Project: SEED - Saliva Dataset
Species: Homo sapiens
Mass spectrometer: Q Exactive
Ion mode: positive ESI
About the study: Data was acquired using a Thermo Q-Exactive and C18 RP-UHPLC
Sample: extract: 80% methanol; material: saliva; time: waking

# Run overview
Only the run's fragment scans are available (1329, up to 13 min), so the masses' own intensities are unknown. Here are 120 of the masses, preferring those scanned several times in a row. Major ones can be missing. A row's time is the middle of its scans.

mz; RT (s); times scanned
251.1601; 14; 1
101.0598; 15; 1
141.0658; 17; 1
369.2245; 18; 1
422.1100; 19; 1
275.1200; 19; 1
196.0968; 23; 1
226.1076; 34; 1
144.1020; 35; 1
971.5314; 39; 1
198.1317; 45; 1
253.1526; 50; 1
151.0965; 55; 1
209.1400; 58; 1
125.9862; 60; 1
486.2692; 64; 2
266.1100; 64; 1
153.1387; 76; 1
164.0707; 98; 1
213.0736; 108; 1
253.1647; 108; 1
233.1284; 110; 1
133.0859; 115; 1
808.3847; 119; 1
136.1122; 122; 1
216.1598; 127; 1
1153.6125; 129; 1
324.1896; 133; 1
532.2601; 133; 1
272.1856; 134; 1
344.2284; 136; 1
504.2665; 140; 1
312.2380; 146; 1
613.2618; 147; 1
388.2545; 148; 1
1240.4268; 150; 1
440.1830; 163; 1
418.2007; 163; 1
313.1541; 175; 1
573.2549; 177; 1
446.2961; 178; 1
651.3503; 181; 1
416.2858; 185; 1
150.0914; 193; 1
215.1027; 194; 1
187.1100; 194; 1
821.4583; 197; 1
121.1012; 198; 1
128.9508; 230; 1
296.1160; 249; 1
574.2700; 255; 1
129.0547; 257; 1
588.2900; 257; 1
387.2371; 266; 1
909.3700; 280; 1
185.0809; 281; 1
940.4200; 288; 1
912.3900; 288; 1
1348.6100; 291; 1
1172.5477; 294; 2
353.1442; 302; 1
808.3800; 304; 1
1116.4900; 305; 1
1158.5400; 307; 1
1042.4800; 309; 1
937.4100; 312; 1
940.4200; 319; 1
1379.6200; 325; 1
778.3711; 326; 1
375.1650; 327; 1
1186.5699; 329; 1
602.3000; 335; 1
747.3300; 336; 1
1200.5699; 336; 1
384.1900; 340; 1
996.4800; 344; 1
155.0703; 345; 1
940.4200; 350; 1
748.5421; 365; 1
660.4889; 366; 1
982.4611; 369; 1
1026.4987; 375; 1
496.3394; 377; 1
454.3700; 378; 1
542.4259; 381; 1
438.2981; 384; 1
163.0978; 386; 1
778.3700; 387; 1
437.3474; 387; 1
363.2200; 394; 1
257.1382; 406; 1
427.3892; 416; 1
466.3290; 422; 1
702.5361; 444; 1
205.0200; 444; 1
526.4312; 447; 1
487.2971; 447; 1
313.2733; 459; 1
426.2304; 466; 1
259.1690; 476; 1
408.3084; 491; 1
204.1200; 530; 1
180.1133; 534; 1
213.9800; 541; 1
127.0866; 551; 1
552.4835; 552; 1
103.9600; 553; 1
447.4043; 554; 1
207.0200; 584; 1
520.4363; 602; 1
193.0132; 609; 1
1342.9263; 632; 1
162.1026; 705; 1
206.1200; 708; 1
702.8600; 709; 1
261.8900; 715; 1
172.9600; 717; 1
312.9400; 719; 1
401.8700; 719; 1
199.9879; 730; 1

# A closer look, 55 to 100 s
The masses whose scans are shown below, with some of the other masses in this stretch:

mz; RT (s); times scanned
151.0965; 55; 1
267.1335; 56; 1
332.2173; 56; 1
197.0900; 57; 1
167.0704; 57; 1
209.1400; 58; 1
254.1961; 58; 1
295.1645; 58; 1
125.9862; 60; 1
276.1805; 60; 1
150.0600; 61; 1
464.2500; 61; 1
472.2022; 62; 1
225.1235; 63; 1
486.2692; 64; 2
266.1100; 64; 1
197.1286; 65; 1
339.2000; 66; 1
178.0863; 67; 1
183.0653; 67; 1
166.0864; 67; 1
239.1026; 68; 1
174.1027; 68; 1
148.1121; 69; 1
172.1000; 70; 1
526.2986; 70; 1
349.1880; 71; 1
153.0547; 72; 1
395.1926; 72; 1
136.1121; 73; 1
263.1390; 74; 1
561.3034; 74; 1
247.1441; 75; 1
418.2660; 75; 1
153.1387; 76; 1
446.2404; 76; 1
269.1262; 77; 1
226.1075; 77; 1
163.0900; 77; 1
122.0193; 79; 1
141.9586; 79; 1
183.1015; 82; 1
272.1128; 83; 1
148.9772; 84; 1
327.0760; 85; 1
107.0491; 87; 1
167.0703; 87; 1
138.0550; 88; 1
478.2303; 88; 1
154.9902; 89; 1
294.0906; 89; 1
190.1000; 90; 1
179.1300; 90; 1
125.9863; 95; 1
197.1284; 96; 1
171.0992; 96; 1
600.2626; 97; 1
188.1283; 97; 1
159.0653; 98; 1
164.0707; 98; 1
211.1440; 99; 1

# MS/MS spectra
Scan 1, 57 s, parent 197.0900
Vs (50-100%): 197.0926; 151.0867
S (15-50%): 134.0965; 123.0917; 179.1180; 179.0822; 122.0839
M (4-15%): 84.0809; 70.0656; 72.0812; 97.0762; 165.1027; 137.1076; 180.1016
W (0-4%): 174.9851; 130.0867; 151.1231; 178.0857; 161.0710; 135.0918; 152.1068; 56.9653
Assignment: Likely formula C9H12N2O3 ([M+H]+, ion C9H13N2O3+).
Peak assignments: 70.0656: C4H8N+ | 72.0812: C4H10N+ | 84.0809: C5H10N+ | 97.0762: C5H9N2+ | 122.0839: C7H10N2+• | 123.0917: C7H11N2+ | 151.0867: C8H11N2O+ | 179.0822: C9H11N2O2+ | 197.0926: precursor

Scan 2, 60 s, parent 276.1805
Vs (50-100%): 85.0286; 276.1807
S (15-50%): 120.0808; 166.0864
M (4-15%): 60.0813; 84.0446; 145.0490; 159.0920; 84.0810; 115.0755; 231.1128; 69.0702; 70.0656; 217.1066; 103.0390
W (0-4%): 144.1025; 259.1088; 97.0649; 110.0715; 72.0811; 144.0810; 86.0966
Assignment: Level 3: CAR 6:0;O | C13H25NO5 | [M+H]+. The places of the oxygens and of any double bond are not determined.
Peak assignments: 60.0813: C3H10N+ | 69.0702: C5H9+ | 70.0656: C4H8N+ | 84.0446: C4H6NO+ | 84.0810: C5H10N+ | 85.0286: C4H5O2+ | 103.0390: C4H7O3+ | 115.0755: C6H11O2+ | 120.0808: C8H10N+ | 145.0490: C6H9O4+ | 217.1066: C10H17O5+ | 276.1807: precursor

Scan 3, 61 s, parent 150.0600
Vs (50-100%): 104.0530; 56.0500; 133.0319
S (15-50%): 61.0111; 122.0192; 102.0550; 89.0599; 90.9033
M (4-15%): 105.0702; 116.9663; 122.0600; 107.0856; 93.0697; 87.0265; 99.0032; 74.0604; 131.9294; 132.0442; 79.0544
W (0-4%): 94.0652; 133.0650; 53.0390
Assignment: Likely formula C5H11NO2S ([M+H]+, ion C5H12NO2S+). Class: Carboxylic acids and derivatives.
Peak assignments: 56.0500: C3H6N+ | 61.0111: C2H5S+ | 74.0604: C3H8NO+ | 87.0265: C4H7S+ | 89.0599: C4H9O2+ | 102.0550: C4H8NO2+ | 104.0530: C4H10NS+ | 133.0319: C5H9O2S+

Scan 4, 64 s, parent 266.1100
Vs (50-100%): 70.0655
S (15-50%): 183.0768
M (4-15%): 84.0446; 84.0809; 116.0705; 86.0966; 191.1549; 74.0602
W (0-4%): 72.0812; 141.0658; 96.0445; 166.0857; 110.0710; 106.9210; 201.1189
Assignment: By mass alone: 116.0705 C5H10NO2+, 86.0966 C5H12N+, 84.0809 C5H10N+, 84.0446 C4H6NO+, 70.0655 C4H8N+. Often a marker: 70.0655 (proline immonium); isomers are possible. No formula scored well. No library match.

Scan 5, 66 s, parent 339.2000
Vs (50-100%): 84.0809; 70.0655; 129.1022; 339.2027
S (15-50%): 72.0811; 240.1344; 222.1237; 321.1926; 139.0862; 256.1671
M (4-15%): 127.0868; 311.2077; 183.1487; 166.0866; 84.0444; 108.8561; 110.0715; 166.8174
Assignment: By mass alone: 129.1022 C6H13N2O+, 127.0868 C6H11N2O+, 84.0809 C5H10N+, 84.0444 C4H6NO+, 72.0811 C4H10N+, 70.0655 C4H8N+. Often a marker: 84.0809 (lysine or pipecolate immonium), 70.0655 (proline immonium); isomers are possible. Tentative formulas, best first: C14H28N4NaO4+, score 0.22. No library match.

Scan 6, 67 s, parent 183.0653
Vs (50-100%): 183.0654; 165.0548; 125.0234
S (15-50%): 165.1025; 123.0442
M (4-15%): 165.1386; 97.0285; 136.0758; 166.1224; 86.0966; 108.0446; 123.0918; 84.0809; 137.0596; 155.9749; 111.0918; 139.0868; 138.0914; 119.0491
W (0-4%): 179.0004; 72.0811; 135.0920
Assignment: Losses from the precursor: H2O to 165.0548, C2H4O2 to 123.0442. By mass alone: 125.0234 C6H5O3+, 123.0442 C7H7O2+, 108.0446 C6H6NO+, 97.0285 C5H5O2+. No formula scored well. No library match.

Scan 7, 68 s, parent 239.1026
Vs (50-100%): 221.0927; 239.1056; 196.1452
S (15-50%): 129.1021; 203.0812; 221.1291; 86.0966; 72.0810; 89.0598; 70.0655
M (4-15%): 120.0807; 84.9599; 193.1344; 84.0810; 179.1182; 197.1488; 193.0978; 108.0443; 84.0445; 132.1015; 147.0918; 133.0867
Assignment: Losses from the precursor: H2O to 221.0927, 2 H2O to 203.0812. By mass alone: 147.0918 C9H11N2+, 129.1021 C6H13N2O+, 120.0807 C8H10N+, 108.0443 C6H6NO+, 89.0598 C4H9O2+, 86.0966 C5H12N+, 84.0810 C5H10N+, 84.0445 C4H6NO+, 72.0810 C4H10N+, 70.0655 C4H8N+. Often a marker: 89.0598 (polyethylene glycol unit), 86.0966 (leucine or isoleucine immonium), 70.0655 (proline immonium); isomers are possible. No formula scored well. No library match.

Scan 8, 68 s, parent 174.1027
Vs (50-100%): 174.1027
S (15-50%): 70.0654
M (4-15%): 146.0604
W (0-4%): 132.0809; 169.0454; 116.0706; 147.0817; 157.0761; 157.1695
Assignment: Likely formula C10H11N3 ([M+H]+, ion C10H12N3+). This scan alone may not settle the call.
Peak assignments: 70.0654: C4H8N+ | 132.0809: C9H10N+ | 157.0761: C10H9N2+ | 174.1027: precursor

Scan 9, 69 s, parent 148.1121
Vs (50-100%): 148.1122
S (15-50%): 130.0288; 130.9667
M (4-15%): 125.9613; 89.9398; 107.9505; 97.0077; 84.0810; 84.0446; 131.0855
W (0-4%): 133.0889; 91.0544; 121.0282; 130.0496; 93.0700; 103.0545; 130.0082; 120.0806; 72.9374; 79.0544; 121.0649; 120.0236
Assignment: Ion formula probably C10H14N+. This spectrum alone may not be enough to confirm it.

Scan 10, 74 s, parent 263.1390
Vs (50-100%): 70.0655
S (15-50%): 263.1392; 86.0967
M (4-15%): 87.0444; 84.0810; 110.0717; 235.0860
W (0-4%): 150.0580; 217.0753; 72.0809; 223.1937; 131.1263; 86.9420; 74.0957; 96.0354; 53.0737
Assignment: The ion is C14H19N2O3+. Possibly formed in the source.
Peak assignments: 70.0655: C4H8N+ | 84.0810: C5H10N+ | 86.0967: C5H12N+ | 87.0444: C4H7O2+ | 263.1392: precursor

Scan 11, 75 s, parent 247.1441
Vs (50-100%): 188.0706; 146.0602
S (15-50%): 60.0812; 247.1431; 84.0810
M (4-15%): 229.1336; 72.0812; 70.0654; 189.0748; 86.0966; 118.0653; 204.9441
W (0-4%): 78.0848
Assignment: The ion is C14H19N2O2+. Class: Carboxylic acids and derivatives.
Peak assignments: 60.0812: C3H10N+ | 70.0654: C4H8N+ | 72.0812: C4H10N+ | 84.0810: C5H10N+ | 86.0966: C5H12N+ | 118.0653: C8H8N+ | 146.0602: C9H8NO+ | 188.0706: C11H10NO2+ | 229.1336: C14H17N2O+ | 247.1431: precursor

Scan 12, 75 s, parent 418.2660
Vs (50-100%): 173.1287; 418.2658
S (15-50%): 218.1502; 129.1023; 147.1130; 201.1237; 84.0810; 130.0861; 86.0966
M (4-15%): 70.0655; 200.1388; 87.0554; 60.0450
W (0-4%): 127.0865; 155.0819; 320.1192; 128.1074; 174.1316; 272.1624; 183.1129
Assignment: Likely formula C18H35N5O6 ([M+H]+, ion C18H36N5O6+). Class: Polypeptides.
Peak assignments: 60.0450: C2H6NO+ | 70.0655: C4H8N+ | 84.0810: C5H10N+ | 86.0966: C5H12N+ | 87.0554: C3H7N2O+ | 129.1023: C6H13N2O+ | 130.0861: C6H12NO2+ | 147.1130: C6H15N2O2+ | 173.1287: C8H17N2O2+ | 200.1388: C9H18N3O2+ | 201.1237: C9H17N2O3+ | 218.1502: C9H20N3O3+ | 418.2658: precursor

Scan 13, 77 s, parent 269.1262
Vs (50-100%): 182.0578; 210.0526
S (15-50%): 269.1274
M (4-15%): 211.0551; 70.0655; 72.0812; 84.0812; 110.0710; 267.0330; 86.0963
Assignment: Tentatively Hypaphorine, C[N+](C)(C)C(Cc1c[nH]c2ccccc12)C(=O)O (C14H18N2O2, [M+Na]+). This scan alone may not settle the call.
Peak assignments: 70.0655: C4H8N+ | 72.0812: C4H10N+ | 84.0812: C5H10N+ | 86.0963: C5H12N+ | 182.0578: C10H9NNaO+ | 210.0526: C11H9NNaO2+ | 269.1274: precursor
Structure candidates, most likely first: 57% Hypaphorine, C[N+](C)(C)C(Cc1c[nH]c2ccccc12)C(=O)O as [M+Na]+ | 21% 3-(1H-indol-3-yl)-2-(propylamino)propanoic acid, CCCNC(Cc1c[nH]c2ccccc12)C(=O)O as [M+Na]+ | 3% 3-(1H-indol-3-yl)-2-(propan-2-ylamino)propanoic acid, CC(C)NC(Cc1c[nH]c2ccccc12)C(=O)O as [M+Na]+ | 19% other

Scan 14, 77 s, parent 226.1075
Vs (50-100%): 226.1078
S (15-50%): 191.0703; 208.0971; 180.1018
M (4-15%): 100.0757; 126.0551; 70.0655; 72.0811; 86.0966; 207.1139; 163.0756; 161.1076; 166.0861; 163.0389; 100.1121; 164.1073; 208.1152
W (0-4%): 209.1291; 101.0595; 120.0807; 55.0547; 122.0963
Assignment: Likely formula C11H15NO4 ([M+H]+, ion C11H16NO4+).
Peak assignments: 55.0547: C4H7+ | 70.0655: C4H8N+ | 72.0811: C4H10N+ | 86.0966: C5H12N+ | 100.0757: C5H10NO+ | 101.0595: C5H9O2+ | 120.0807: C8H10N+ | 122.0963: C8H12N+ | 126.0551: C6H8NO2+ | 163.0389: C9H7O3+ | 163.0756: C10H11O2+ | 164.1073: C10H14NO+ | 166.0861: C9H12NO2+ | 180.1018: C10H14NO2+ | 191.0703: C11H11O3+ | 208.0971: C11H14NO3+ | 226.1078: precursor

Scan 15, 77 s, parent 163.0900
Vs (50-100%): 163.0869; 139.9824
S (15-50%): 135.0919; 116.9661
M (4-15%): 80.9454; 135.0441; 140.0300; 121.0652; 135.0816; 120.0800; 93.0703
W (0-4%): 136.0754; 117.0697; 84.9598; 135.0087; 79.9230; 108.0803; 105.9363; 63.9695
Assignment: No formula scored well. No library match.

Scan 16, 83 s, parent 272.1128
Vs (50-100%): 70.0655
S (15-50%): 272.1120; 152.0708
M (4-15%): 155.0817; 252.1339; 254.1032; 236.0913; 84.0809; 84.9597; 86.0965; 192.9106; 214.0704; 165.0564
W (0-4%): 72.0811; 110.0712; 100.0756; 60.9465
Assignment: Ion formula probably C12H18NO6+.
Peak assignments: 70.0655: C4H8N+ | 84.0809: C5H10N+ | 86.0965: C5H12N+ | 152.0708: C8H10NO2+ | 214.0704: C9H12NO5+ | 236.0913: C12H14NO4+ | 254.1032: C12H16NO5+ | 272.1120: precursor

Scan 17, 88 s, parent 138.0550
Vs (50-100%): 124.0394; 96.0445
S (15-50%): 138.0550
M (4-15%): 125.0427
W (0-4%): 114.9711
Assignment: The ion is C7H8NO2+. Class: Pyridines and derivatives.
Peak assignments: 96.0445: C5H6NO+ | 124.0394: C6H6NO2+ | 138.0550: precursor

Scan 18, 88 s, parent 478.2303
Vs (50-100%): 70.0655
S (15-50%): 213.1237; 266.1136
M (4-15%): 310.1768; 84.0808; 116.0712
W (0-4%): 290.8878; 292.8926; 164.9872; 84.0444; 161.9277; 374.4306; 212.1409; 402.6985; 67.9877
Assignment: Likely formula C22H31N5O7 ([M+H]+, ion C22H32N5O7+).
Peak assignments: 70.0655: C4H8N+ | 84.0808: C5H10N+ | 116.0712: C5H10NO2+ | 213.1237: C10H17N2O3+ | 266.1136: C12H16N3O4+ | 310.1768: C15H24N3O4+
Structure candidates for C22H31N5O7 [M+H]+, most likely first: 20% O=C1CCC(C(=O)NCC(=O)N2CCCC2C(=O)N2CCCC2C(=O)N2CCCC2C(=O)O)N1 (in silico) | 80% other

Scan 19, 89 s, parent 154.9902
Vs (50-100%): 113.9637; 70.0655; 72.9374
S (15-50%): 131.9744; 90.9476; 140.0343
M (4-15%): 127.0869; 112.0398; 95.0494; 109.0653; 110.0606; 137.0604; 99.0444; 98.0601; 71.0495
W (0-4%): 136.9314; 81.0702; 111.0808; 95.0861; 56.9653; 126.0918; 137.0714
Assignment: Reads as iron adduct ion (FeC4H7N2O+).

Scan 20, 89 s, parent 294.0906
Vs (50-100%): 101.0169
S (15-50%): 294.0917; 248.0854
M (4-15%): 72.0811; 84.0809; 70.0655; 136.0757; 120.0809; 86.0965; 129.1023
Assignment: Likely formula C13H15N3O3S ([M+H]+, ion C13H16N3O3S+).
Peak assignments: 70.0655: C4H8N+ | 72.0811: C4H10N+ | 84.0809: C5H10N+ | 86.0965: C5H12N+ | 101.0169: C3H5N2S+ | 120.0809: C8H10N+ | 136.0757: C8H10NO+ | 248.0854: C12H14N3OS+ | 294.0917: precursor
Structure candidates for C13H15N3O3S [M+H]+, most likely first: 21% NC1=NC(C(=O)NC(Cc2ccccc2)C(=O)O)CS1 (in silico) | 79% other

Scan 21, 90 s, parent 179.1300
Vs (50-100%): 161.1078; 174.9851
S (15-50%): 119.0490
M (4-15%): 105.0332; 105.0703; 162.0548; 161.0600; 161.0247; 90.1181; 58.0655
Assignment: By mass alone: 105.0703 C8H9+, 58.0655 C3H8N+. No formula scored well. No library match.

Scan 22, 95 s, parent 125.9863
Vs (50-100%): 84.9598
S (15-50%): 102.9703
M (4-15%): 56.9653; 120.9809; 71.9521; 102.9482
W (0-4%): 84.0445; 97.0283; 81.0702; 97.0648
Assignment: Reads as calcium adduct ion (CaC3H4NO2+).

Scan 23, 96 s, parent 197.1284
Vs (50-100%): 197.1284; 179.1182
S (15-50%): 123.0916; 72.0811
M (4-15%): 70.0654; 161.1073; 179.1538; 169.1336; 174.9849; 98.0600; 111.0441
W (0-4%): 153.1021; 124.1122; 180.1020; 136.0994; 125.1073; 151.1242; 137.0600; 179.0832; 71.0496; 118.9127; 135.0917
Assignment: Likely formula C10H16N2O2 ([M+H]+, ion C10H17N2O2+).
Peak assignments: 70.0654: C4H8N+ | 72.0811: C4H10N+ | 98.0600: C5H8NO+ | 111.0441: C6H7O2+ | 123.0916: C7H11N2+ | 124.1122: C8H14N+ | 125.1073: C7H13N2+ | 153.1021: C8H13N2O+ | 161.1073: C10H13N2+ | 169.1336: C9H17N2O+ | 179.1182: C10H15N2O+ | 180.1020: C10H14NO2+ | 197.1284: precursor

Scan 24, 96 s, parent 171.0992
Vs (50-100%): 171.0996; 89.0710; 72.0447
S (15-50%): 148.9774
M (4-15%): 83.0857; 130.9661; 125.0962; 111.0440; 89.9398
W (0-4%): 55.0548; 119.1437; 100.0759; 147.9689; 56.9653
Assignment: Ion formula probably C7H16NaO3+. This ion alone may not settle the call.

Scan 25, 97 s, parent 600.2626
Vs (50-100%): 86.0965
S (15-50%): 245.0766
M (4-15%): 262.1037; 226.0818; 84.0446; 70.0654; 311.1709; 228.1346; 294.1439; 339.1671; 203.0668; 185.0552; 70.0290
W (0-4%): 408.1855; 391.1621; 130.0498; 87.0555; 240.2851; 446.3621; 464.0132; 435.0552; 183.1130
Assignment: Likely formula C24H37N7O11 ([M+H]+, ion C24H38N7O11+).
Peak assignments: 70.0290: C3H4NO+ | 70.0654: C4H8N+ | 84.0446: C4H6NO+ | 86.0965: C5H12N+ | 185.0552: C7H9N2O4+ | 226.0818: C9H12N3O4+ | 228.1346: C10H18N3O3+ | 245.0766: C9H13N2O6+ | 262.1037: C9H16N3O6+ | 339.1671: C15H23N4O5+

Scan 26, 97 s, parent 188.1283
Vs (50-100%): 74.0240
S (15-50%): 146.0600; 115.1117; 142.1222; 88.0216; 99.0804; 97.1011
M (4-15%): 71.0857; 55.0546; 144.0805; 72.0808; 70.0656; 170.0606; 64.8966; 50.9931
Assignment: Tentatively 2-amino-4-oxononanoic acid, CCCCCC(=O)CC(N)C(=O)O (C9H17NO3, [M+H]+). Class: Carboxylic acids and derivatives.
Peak assignments: 55.0546: C4H7+ | 70.0656: C4H8N+ | 71.0857: C5H11+ | 72.0808: C4H10N+ | 74.0240: C2H4NO2+ | 97.1011: C7H13+ | 99.0804: C6H11O+ | 115.1117: C7H15O+ | 142.1222: C8H16NO+
Structure candidates for C9H17NO3 [M+H]+, most likely first: 56% 2-amino-4-oxononanoic acid, CCCCCC(=O)CC(N)C(=O)O | 44% other

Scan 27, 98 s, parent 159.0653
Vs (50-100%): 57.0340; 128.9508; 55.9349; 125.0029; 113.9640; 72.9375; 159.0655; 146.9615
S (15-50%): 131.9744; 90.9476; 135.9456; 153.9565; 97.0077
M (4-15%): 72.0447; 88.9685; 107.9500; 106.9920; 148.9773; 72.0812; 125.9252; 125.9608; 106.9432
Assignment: Ion formula probably C7H11O4+. This scan alone may not settle the call. Some main peaks are unassigned, so the spectrum may be mixed.

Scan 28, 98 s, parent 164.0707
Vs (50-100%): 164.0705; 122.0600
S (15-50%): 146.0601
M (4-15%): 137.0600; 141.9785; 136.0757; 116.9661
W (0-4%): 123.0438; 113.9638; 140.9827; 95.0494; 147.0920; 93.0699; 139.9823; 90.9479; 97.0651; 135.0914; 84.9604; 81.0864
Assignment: The ion is C9H10NO2+.
Peak assignments: 93.0699: C7H9+ | 95.0494: C6H7O+ | 97.0651: C6H9O+ | 122.0600: C7H8NO+ | 123.0438: C7H7O2+ | 136.0757: C8H10NO+ | 137.0600: C8H9O2+ | 146.0601: C9H8NO+ | 164.0705: precursor

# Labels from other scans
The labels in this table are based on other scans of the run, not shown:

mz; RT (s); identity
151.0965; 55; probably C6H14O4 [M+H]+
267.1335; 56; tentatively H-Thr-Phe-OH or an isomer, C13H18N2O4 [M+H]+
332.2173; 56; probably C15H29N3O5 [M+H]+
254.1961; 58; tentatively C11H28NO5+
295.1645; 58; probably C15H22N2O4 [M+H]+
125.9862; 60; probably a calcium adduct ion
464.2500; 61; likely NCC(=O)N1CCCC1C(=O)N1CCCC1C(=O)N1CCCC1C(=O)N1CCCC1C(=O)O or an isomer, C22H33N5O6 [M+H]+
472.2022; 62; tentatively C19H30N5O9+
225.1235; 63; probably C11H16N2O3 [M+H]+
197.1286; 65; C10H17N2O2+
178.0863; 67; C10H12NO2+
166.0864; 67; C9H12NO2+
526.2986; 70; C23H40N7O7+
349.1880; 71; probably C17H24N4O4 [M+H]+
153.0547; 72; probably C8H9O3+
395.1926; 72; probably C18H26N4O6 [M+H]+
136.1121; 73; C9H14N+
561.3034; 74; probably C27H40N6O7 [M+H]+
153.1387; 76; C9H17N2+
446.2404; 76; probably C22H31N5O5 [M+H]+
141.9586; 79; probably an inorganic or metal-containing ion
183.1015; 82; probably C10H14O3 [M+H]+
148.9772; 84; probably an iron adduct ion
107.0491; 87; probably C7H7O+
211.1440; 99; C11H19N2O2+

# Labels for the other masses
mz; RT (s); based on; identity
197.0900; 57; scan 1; probably C9H12N2O3 [M+H]+
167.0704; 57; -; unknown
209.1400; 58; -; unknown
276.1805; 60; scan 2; CAR 6:0;O, C13H25NO5 [M+H]+
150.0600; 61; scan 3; probably C5H11NO2S [M+H]+
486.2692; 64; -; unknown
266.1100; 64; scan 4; unknown
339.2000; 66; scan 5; unknown
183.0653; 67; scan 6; unknown
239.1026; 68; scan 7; unknown
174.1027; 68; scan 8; probably C10H11N3 [M+H]+
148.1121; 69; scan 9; tentatively C10H14N+
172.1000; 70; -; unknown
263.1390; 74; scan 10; C14H19N2O3+
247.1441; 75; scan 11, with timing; probably [M+H]+ of the molecule that gives 269.1262 (tentatively Hypaphorine)
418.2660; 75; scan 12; probably C18H35N5O6 [M+H]+
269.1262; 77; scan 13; tentatively Hypaphorine, C14H18N2O2 [M+Na]+
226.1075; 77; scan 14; probably C11H15NO4 [M+H]+
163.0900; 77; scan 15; unknown
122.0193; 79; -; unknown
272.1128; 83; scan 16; tentatively C12H18NO6+
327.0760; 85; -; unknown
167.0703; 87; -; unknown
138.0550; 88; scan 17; C7H8NO2+
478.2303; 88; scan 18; probably C22H31N5O7 [M+H]+
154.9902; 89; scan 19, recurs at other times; probably an iron adduct ion (perhaps background, or a peak's tail)
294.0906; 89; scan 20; probably C13H15N3O3S [M+H]+
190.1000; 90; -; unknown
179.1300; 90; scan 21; unknown
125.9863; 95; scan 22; probably a calcium adduct ion
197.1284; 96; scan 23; probably C10H16N2O2 [M+H]+
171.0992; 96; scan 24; tentatively C7H16NaO3+
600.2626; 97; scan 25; probably C24H37N7O11 [M+H]+
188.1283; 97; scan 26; tentatively 2-amino-4-oxononanoic acid, C9H17NO3 [M+H]+
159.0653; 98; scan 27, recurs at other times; tentatively C7H11O4+ (the spectrum may be mixed) (perhaps background, or a peak's tail)
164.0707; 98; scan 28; C9H10NO2+

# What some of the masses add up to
- At 77 s, 2 masses probably come from one molecule, tentatively Hypaphorine (C14H18N2O2): 269.1262 [M+Na]+ and 247.1441 [M+H]+.